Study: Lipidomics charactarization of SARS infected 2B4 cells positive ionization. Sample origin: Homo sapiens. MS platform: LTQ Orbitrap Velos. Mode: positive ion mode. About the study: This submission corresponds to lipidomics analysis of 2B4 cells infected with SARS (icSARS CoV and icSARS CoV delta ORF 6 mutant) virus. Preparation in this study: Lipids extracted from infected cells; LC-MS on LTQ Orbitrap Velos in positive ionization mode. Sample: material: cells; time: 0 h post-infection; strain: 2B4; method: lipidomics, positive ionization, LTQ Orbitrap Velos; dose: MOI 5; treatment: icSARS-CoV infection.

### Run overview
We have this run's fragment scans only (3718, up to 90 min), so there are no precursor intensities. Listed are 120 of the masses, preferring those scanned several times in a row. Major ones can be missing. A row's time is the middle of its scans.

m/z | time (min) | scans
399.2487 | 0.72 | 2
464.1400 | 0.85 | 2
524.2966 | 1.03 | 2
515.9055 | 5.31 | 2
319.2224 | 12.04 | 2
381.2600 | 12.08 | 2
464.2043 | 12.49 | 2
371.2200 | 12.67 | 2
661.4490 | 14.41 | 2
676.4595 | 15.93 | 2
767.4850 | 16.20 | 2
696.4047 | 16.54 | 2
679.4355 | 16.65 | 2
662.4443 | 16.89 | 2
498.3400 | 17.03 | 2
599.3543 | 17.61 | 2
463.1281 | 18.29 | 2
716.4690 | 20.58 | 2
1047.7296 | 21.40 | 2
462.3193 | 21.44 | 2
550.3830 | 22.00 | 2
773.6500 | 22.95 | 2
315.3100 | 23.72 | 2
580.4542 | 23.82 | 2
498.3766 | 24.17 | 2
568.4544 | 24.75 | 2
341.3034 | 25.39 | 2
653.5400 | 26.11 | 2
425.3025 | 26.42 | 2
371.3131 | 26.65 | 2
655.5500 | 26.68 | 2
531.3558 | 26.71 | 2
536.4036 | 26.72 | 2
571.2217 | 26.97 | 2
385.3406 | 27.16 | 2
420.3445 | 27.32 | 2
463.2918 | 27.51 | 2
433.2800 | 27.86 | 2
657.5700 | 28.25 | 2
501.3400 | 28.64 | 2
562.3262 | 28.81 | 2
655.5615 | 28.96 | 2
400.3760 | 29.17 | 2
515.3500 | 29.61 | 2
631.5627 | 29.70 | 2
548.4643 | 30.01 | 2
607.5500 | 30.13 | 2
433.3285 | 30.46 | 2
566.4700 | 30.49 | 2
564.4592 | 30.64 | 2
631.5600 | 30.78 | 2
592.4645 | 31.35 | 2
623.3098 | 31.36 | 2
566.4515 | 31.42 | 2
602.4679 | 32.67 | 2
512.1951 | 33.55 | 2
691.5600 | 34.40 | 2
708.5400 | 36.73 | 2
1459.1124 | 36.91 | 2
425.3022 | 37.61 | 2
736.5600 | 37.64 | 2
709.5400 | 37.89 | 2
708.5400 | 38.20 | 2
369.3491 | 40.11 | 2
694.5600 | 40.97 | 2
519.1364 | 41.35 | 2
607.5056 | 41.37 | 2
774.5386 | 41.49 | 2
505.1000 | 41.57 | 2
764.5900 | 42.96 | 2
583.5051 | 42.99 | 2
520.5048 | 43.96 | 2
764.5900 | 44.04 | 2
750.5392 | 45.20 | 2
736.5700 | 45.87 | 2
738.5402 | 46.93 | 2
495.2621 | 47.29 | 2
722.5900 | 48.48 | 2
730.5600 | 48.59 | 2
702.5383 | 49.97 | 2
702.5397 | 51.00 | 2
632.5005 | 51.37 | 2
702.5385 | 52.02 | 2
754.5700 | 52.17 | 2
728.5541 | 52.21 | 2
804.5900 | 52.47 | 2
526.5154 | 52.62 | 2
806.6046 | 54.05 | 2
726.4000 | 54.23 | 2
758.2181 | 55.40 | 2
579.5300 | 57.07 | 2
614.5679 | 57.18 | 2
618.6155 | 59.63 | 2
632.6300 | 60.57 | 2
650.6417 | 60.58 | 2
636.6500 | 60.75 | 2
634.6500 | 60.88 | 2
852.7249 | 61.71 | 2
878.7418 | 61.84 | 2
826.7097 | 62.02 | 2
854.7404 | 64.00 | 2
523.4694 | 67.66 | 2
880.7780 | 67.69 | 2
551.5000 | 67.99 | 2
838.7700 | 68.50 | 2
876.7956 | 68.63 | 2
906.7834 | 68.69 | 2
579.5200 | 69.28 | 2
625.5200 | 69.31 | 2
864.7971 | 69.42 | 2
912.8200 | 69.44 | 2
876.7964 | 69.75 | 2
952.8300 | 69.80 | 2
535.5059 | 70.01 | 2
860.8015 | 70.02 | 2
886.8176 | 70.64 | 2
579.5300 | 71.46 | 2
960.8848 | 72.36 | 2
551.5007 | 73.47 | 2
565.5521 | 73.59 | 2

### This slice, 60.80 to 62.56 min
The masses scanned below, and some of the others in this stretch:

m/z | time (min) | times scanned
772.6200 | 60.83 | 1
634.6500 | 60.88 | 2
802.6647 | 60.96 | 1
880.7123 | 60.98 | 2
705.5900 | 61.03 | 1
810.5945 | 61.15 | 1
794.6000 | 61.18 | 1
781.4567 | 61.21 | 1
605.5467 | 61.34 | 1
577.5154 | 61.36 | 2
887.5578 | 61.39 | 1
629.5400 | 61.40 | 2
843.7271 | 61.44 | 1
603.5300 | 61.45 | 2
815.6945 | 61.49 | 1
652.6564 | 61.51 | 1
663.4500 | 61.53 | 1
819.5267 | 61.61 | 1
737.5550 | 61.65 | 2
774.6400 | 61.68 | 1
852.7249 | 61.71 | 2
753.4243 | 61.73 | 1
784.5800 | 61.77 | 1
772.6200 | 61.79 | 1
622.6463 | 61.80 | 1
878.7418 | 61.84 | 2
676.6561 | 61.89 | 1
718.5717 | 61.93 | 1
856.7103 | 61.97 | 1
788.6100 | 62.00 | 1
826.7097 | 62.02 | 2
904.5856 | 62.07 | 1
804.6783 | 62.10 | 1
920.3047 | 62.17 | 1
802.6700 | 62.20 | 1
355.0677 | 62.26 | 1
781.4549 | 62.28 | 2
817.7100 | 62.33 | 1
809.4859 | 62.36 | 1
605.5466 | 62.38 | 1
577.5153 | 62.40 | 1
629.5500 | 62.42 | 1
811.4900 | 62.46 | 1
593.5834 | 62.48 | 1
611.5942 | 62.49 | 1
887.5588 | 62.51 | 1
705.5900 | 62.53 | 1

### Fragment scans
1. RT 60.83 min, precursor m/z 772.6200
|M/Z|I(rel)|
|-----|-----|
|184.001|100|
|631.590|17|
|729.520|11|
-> Ion formula probably C44H87NO7P+. A better scan would help confirm this.

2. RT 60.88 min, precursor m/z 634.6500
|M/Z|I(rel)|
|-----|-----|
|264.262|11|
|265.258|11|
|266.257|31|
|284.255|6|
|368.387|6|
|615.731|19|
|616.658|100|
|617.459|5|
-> Reads as inorganic or metal-containing ion. A better scan would help confirm this.

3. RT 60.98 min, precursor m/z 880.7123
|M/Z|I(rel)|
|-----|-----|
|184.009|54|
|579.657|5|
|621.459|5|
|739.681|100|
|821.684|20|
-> Probably PC O-44:4, C52H98NO7P, as [M+H]+. A better scan would help confirm this.
Annotated peaks: 621.459 C37H66O5P+

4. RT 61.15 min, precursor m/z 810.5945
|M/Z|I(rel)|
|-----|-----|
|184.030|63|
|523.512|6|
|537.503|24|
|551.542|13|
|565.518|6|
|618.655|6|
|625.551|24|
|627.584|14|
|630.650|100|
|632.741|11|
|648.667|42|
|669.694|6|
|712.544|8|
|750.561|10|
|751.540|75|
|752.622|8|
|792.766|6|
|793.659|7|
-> A weak lead: PC 38:4, C46H85NO8P, [M]+.
Annotated peaks: 537.503 C38H65O+; 551.542 C39H69N+•; 565.518 C36H69O4+; 625.551 C42H73O3+; 630.650 C43H84NO+

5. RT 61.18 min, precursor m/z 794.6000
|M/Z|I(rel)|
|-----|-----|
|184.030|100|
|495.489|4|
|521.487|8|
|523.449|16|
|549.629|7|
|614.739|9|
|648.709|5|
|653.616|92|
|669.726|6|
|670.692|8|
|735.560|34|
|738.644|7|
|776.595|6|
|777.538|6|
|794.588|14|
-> Ion formula probably C46H85NO7P+. A better scan would help confirm this.

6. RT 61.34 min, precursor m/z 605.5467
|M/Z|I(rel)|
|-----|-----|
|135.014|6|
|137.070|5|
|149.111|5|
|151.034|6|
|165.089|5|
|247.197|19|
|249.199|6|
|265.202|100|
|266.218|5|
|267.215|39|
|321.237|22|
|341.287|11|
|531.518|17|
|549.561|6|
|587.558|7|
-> Ion formula probably C39H73O4+. A better scan would help confirm this.

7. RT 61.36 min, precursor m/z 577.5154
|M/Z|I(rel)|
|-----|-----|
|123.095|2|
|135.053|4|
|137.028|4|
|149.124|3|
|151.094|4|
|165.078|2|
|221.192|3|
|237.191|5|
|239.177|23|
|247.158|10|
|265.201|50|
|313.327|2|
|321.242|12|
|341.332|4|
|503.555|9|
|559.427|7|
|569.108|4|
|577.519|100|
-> The ion is C37H69O4+. A better scan would help confirm this.

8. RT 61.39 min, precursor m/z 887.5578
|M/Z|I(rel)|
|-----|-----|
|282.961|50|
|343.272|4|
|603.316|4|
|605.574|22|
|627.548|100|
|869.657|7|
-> A weak lead: PI 38:4, C47H83O13P, [M+H]+. A better scan would help confirm this.
Annotated peaks: 627.548 C45H71O+

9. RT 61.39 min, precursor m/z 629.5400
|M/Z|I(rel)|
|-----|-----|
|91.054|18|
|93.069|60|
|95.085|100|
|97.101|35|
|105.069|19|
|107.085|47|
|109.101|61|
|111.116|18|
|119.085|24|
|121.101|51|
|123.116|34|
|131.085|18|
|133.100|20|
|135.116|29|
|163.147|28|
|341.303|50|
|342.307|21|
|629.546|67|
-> Low-mass fragments fit 163.147 C12H19+, 135.116 C10H15+, 133.100 C10H13+, 131.085 C10H11+, 123.116 C9H15+, 121.101 C9H13+, 119.085 C9H11+, 111.116 C8H15+, 109.101 C8H13+, 107.085 C8H11+, 105.069 C8H9+, 97.101 C7H13+, 95.085 C7H11+, 93.069 C7H9+, 91.054 C7H7+. Possible markers: 91.054 (benzyl or tropylium). Ranked ion formulas (unconfirmed): C36H73N2O6+ 0.21.

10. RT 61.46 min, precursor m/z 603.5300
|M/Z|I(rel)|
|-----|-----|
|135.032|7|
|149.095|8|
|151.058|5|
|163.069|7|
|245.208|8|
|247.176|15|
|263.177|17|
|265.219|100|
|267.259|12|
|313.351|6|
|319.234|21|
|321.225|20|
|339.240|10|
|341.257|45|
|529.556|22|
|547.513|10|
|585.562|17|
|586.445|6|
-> The ion is C39H71O4+. A better scan would help confirm this. Much of the strong signal is not assigned to this ion.

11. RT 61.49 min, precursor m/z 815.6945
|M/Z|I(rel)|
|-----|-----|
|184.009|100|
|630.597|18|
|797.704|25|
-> Ion formula probably C47H96N2O6P+. A better scan would help confirm this. Much of the strong signal is not assigned to this ion.

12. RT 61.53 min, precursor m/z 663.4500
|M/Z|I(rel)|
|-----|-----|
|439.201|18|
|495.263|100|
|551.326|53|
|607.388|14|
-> Likely Tris(2,4-di-tert-butylphenyl)phosphate, CC(C)(C)c1ccc(OP(=O)(Oc2ccc(C(C)(C)C)cc2C(C)(C)C)Oc2ccc(C(C)(C)C)cc2C(C)(C)C)c(C(C)(C)C)c1 or a close isomer (C42H63O4P, [M+H]+). Likely class: Organic phosphoric acids and derivatives.
Annotated peaks: 439.201 C26H32O4P+; 495.263 C30H40O4P+; 551.326 C34H48O4P+; 607.388 C38H56O4P+
Possible structures for C42H63O4P [M+H]+ (probability): Tris(2,4-di-tert-butylphenyl)phosphate, CC(C)(C)c1ccc(OP(=O)(Oc2ccc(C(C)(C)C)cc2C(C)(C)C)Oc2ccc(C(C)(C)C)cc2C(C)(C)C)c(C(C)(C)C)c1: 0.40; tris(3,5-ditert-butylphenyl) phosphate, CC(C)(C)c1cc(OP(=O)(Oc2cc(C(C)(C)C)cc(C(C)(C)C)c2)Oc2cc(C(C)(C)C)cc(C(C)(C)C)c2)cc(C(C)(C)C)c1: 0.04; something else: 0.56

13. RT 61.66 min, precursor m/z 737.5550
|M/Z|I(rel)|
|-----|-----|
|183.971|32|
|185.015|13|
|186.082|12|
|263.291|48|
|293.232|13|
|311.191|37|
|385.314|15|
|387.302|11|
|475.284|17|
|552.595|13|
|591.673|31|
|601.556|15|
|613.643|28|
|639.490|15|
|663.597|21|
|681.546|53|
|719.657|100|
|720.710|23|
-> Ion formula probably C42H78N2O6P+. A better scan would help confirm this.

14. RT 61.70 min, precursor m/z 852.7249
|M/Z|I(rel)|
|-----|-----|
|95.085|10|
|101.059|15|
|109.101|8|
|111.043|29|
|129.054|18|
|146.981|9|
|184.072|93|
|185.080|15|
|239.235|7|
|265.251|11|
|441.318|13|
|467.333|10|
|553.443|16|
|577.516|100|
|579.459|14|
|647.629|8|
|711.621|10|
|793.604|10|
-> Low-mass fragments fit 111.043 C6H7O2+, 109.101 C8H13+, 101.059 C5H9O2+, 95.085 C7H11+.

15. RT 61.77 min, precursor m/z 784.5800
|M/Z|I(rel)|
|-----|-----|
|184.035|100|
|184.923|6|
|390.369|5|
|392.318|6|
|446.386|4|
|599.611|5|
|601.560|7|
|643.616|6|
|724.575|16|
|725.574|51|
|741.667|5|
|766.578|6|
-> Probably PC 36:3, C44H82NO8P, as [M+H]+.
Annotated peaks: 184.035 C4H11NO5P+; 599.611 C42H79O+; 724.575 C43H81O6P+•

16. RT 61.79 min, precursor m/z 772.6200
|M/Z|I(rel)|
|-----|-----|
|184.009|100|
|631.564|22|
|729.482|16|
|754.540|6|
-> Ion formula probably C44H87NO7P+. A better scan would help confirm this. Much of the strong signal is not assigned to this ion.

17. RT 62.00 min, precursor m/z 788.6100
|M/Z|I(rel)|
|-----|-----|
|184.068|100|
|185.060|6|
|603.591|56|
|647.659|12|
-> The ion is C44H87NO8P+. Much of the strong signal is not assigned to this ion.

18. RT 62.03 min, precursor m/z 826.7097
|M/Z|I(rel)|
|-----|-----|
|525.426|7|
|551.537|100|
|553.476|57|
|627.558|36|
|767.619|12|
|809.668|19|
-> The ion is C49H96NO8+. A better scan would help confirm this.

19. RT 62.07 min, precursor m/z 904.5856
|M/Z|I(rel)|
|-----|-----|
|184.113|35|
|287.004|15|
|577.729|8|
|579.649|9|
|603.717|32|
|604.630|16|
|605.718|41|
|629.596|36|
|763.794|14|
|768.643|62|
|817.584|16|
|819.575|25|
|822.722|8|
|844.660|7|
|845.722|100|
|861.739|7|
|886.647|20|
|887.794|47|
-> Ion formula probably C47H87NO13P+. Much of the strong signal is not assigned to this ion.

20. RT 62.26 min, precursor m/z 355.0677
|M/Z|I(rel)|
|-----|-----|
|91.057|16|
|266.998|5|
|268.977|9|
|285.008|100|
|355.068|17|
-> Reads as siloxane background ion.

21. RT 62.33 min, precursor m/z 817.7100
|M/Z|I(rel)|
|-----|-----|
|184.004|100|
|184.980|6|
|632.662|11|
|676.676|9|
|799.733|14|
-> The ion is C47H98N2O6P+. A better scan would help confirm this.

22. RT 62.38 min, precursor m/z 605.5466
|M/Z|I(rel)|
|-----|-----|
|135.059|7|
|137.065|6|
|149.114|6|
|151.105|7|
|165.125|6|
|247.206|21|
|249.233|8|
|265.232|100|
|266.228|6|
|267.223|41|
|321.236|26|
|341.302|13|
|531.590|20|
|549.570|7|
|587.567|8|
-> Ion formula probably C39H73O4+. A better scan would help confirm this.

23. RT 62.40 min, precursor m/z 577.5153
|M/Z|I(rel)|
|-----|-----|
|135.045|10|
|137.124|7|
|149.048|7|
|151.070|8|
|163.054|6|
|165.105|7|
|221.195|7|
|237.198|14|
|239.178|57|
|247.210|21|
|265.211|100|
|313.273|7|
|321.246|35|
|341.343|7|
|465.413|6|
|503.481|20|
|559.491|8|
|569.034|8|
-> Ion formula probably C37H69O4+.

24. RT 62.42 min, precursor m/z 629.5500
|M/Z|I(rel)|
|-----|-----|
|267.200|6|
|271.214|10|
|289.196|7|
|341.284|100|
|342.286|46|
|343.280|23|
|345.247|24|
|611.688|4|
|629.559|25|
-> Ion formula probably C41H73O4+. The call may need more than this one scan.

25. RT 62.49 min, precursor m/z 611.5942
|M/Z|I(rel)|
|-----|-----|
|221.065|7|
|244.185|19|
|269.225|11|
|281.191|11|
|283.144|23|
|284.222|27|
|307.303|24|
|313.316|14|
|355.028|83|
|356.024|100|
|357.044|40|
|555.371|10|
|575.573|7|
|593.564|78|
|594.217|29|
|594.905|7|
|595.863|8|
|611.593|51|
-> Ion formula probably C39H79O4+. A better scan would help confirm this. Much of the strong signal is not assigned to this ion.

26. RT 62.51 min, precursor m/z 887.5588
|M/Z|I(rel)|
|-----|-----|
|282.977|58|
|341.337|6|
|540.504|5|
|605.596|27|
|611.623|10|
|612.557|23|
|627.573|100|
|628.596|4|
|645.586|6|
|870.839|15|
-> Ion formula probably C47H84O13P+. A better scan would help confirm this.

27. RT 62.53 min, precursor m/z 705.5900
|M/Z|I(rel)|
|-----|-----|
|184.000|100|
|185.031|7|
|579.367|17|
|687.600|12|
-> Ion formula probably C39H82N2O6P+. A better scan would help confirm this.
Annotated peaks: 184.000 C3H7NO6P+; 185.031 C3H10N2O5P+

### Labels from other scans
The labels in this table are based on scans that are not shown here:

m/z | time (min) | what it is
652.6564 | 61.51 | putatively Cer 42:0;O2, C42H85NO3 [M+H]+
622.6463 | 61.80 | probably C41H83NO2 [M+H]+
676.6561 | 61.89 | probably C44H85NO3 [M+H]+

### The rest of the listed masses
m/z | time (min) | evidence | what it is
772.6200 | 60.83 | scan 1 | tentatively C44H87NO7P+
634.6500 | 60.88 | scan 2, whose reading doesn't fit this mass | unknown
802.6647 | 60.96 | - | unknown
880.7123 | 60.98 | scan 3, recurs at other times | likely PC O-44:4, C52H98NO7P [M+H]+ (perhaps background, or a peak's tail)
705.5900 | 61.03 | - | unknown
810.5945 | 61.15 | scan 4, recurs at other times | tentatively PC 38:4, C46H85NO8P [M]+ (perhaps background, or a peak's tail)
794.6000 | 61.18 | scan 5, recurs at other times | tentatively C46H85NO7P+ (perhaps background, or a peak's tail)
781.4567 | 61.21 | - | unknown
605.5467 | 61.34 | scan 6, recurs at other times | tentatively C39H73O4+ (perhaps background, or a peak's tail)
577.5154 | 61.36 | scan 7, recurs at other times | probably C37H69O4+ (perhaps background, or a peak's tail)
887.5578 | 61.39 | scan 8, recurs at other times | tentatively PI 38:4, C47H83O13P [M+H]+ (perhaps background, or a peak's tail)
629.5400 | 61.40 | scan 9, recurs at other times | unknown (perhaps background, or a peak's tail)
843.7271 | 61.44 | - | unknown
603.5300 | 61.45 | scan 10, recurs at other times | probably C39H71O4+ (the spectrum may be mixed) (perhaps background, or a peak's tail)
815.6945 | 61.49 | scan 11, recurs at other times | tentatively C47H96N2O6P+ (the spectrum may be mixed) (perhaps background, or a peak's tail)
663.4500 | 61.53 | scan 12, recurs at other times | likely Tris(2,4-di-tert-butylphenyl)phosphate or an isomer, C42H63O4P [M+H]+, usually a lab contaminant (perhaps background, or a peak's tail)
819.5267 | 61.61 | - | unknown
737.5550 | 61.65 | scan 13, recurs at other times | tentatively C42H78N2O6P+ (perhaps background, or a peak's tail)
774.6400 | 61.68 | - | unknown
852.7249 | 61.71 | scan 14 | unknown
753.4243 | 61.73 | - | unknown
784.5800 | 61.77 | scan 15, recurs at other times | likely PC 36:3, C44H82NO8P [M+H]+ (perhaps background, or a peak's tail)
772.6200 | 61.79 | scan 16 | tentatively C44H87NO7P+ (the spectrum may be mixed)
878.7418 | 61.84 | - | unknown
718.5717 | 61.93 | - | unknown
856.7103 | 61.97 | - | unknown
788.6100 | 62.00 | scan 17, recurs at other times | probably C44H87NO8P+ (the spectrum may be mixed) (perhaps background, or a peak's tail)
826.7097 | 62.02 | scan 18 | probably C49H96NO8+
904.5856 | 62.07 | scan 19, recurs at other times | tentatively C47H87NO13P+ (the spectrum may be mixed) (perhaps background, or a peak's tail)
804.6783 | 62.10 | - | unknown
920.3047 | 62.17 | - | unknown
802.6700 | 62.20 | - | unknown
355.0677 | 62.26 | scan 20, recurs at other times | probably a siloxane background ion (perhaps background, or a peak's tail)
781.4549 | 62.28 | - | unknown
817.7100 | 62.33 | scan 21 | probably C47H98N2O6P+
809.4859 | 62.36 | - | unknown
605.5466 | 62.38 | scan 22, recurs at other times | tentatively C39H73O4+ (perhaps background, or a peak's tail)
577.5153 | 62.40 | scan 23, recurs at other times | tentatively C37H69O4+ (perhaps background, or a peak's tail)
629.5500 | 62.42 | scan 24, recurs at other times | tentatively C41H73O4+ (perhaps background, or a peak's tail)
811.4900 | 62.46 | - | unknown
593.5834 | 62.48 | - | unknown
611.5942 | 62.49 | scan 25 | tentatively C39H79O4+ (the spectrum may be mixed)
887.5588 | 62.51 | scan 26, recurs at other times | tentatively C47H84O13P+ (perhaps background, or a peak's tail)
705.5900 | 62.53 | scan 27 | tentatively C39H82N2O6P+